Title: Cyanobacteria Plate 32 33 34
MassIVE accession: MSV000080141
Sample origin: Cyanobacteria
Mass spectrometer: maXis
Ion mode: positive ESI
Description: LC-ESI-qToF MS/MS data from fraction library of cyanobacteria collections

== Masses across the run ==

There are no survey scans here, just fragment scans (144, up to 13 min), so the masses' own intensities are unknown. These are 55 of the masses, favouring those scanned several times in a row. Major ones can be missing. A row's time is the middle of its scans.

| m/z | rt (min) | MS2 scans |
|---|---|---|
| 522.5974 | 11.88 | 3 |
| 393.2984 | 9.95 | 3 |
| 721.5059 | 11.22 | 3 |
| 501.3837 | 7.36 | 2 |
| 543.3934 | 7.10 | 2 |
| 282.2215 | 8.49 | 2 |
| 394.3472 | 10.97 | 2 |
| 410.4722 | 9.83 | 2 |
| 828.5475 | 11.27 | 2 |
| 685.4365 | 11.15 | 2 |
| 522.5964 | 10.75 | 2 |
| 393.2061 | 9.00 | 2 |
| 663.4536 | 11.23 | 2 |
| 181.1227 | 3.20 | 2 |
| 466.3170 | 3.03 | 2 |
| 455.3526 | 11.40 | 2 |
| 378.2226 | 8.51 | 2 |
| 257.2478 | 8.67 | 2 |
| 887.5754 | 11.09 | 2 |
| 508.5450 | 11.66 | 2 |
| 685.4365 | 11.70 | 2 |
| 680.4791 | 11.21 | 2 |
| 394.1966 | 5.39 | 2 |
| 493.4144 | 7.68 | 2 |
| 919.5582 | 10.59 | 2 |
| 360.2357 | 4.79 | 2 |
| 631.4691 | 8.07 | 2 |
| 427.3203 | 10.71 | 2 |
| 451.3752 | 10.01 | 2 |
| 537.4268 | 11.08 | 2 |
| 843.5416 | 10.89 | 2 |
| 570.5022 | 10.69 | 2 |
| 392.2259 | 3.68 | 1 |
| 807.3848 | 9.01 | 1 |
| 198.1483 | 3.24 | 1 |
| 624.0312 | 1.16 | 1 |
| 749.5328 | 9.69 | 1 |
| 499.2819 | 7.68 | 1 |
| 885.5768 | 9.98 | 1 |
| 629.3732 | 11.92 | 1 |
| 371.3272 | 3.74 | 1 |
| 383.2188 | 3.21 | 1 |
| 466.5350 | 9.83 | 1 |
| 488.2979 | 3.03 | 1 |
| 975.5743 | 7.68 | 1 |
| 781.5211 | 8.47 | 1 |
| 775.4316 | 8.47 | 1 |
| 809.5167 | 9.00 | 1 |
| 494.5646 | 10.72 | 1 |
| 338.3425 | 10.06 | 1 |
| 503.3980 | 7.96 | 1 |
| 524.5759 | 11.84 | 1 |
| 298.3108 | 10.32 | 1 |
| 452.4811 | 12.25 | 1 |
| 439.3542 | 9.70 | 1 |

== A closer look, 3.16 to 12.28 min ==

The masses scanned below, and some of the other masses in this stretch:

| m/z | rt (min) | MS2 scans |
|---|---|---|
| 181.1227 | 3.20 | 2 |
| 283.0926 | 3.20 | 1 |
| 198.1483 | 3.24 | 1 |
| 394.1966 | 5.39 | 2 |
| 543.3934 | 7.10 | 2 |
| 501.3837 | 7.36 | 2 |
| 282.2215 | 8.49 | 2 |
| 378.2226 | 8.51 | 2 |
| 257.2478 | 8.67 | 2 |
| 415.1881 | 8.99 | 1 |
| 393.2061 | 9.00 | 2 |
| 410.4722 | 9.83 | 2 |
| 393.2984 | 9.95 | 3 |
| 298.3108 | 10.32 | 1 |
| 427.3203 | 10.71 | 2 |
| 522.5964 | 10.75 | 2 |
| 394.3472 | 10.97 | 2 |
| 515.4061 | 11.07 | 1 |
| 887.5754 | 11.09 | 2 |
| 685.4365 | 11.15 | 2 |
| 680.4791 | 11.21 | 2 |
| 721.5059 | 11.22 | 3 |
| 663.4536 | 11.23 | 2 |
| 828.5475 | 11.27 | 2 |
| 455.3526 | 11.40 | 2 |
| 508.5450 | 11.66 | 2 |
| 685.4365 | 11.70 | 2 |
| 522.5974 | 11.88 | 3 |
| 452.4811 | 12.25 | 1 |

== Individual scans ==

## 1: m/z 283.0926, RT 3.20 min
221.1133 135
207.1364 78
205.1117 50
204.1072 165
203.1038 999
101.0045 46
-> Best ion formula, uncertain: C15H16NaO4+. This ion alone may not settle the call.

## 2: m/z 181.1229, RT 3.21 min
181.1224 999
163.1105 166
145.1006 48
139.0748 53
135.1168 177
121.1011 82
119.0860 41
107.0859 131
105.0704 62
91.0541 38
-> Level 3: C11H16O2 | [M+H]+ | Dihydroactinidiolide or isomer | C1CC(C)(C)C2=CC(=O)OC2(C)C1.
Peak assignments:
  181.1224: precursor
  163.1105: C11H15O+ (H2O lost)
  145.1006: C11H13+ (2 H2O lost)
  139.0748: C8H11O2+ (C3H6 lost)
  135.1168: C10H15+ (CH2O2 lost)
  121.1011: C9H13+ (C2H4O2 lost)
  119.0860: C9H11+ (C2H6O2 lost)
  107.0859: C8H11+ (C3H6O2 lost)
  105.0704: C8H9+ (C3H8O2 lost)
  91.0541: C7H7+ (C4H10O2 lost)

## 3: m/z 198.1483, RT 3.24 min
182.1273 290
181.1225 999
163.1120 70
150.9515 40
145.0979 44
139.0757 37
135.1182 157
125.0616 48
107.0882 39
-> Appears at about the same time as scan 2, and together they fit one molecule, C11H16O2, as [M+H]+ there and [M+NH4]+ here. The ion is then C11H20NO2+.
Peak assignments:
  181.1225: C11H17O2+ (NH3 lost)
  163.1120: C11H15O+ (H2O + NH3 lost)
Chance of each structure for C11H16O2 [M+NH4]+:
  Dihydroactinidiolide, CC1(C)CCCC2(C)OC(=O)C=C12 (0.18)
  other (0.82)

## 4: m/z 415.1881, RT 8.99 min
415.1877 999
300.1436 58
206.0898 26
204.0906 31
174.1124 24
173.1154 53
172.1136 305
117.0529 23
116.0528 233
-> Best ion formula, uncertain: C18H36N2NaOS3+. This ion alone may not settle the call.

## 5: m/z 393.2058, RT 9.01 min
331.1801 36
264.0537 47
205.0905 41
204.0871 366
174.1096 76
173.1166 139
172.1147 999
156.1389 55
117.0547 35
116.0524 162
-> Likely formula C18H36N2OS3 ([M+H]+, ion C18H37N2OS3+). Estimated probability 0.86.
Peak assignments:
  264.0537: C10H18NOS3+
  204.0871: C9H18NS2+
  172.1147: C9H18NS+
  156.1389: C9H18NO+
  116.0524: C5H10NS+
Chance of each structure for C18H36N2OS3 [M+H]+:
  CCCCN(CCCC)C(=O)SSC(=S)N(CCCC)CCCC (in silico) (0.19)
  other (0.81)

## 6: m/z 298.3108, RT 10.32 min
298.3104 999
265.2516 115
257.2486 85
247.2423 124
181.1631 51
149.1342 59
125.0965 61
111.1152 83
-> Best ion formula, uncertain: C19H40NO+.

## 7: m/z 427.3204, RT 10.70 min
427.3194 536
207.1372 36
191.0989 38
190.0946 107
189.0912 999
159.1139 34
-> Best ion formula, uncertain: C28H43O3+. This scan alone may not settle the call. Estimated probability 0.69.
Peak assignments:
  427.3194: precursor
  189.0912: C12H13O2+

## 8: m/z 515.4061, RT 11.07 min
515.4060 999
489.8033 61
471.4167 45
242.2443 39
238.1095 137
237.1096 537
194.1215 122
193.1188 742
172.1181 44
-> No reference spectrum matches. Formula candidates: C28H55N2O6+ 0.26. By mass alone: 172.1181 C6H14N5O+.

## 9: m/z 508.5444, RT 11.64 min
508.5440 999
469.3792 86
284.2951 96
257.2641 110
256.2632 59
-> The ion is C34H70NO+.

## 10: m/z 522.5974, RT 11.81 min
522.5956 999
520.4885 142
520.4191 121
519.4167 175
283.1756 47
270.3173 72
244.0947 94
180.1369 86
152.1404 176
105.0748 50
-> Best ion formula, uncertain: C36H76N+.

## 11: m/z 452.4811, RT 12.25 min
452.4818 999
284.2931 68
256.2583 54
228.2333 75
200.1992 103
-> Best ion formula, uncertain: C30H62NO+. This scan alone may not settle the call.

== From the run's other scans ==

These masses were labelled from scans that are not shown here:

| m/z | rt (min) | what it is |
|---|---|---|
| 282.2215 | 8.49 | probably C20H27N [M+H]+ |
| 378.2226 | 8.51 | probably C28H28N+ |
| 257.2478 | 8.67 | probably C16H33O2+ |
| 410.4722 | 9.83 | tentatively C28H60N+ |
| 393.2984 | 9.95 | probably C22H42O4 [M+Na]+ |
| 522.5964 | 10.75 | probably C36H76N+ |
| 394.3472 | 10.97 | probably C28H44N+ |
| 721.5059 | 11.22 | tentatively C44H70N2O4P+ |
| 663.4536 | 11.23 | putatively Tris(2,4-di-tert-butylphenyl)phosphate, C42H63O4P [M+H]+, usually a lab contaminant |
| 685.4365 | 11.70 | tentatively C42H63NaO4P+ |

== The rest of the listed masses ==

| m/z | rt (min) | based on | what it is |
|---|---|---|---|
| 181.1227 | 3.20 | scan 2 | tentatively Dihydroactinidiolide or an isomer, C11H16O2 [M+H]+ |
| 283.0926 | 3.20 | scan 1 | tentatively C15H16NaO4+ |
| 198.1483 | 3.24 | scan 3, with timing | probably [M+NH4]+ of the molecule that gives 181.1227 (tentatively Dihydroactinidiolide or an isomer) |
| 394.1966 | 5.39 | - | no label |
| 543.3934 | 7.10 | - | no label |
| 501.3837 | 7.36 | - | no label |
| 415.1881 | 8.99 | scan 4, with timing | probably [M+Na]+ of the molecule that gives 393.2061 (C18H36N2OS3) |
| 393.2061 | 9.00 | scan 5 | probably C18H36N2OS3 [M+H]+ |
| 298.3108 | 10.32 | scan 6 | tentatively C19H40NO+ |
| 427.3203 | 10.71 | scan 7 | tentatively C28H43O3+ |
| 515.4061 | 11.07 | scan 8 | no label |
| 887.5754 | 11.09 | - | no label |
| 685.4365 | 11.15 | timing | probably [M+Na]+ of the molecule that gives 663.4536 (putatively Tris(2,4-di-tert-butylphenyl)phosphate), usually a lab contaminant |
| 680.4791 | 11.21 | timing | probably [M+NH4]+ of the molecule that gives 663.4536 (putatively Tris(2,4-di-tert-butylphenyl)phosphate), usually a lab contaminant |
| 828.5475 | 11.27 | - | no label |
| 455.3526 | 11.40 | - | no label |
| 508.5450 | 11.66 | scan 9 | probably C34H70NO+ |
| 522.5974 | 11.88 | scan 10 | tentatively C36H76N+ |
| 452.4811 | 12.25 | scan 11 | tentatively C30H62NO+ |

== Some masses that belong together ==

- At 3.20 min, 2 masses probably come from one molecule, tentatively Dihydroactinidiolide or an isomer (C11H16O2): 181.1227 [M+H]+ and 198.1483 [M+NH4]+.
- At 9.00 min, 2 masses probably come from one molecule, C18H36N2OS3: 393.2061 [M+H]+ and 415.1881 [M+Na]+.
- At 11.23 min, 3 masses probably come from one molecule, putatively Tris(2,4-di-tert-butylphenyl)phosphate (C42H63O4P), usually a lab contaminant: 663.4536 [M+H]+, 685.4365 [M+Na]+ and 680.4791 [M+NH4]+.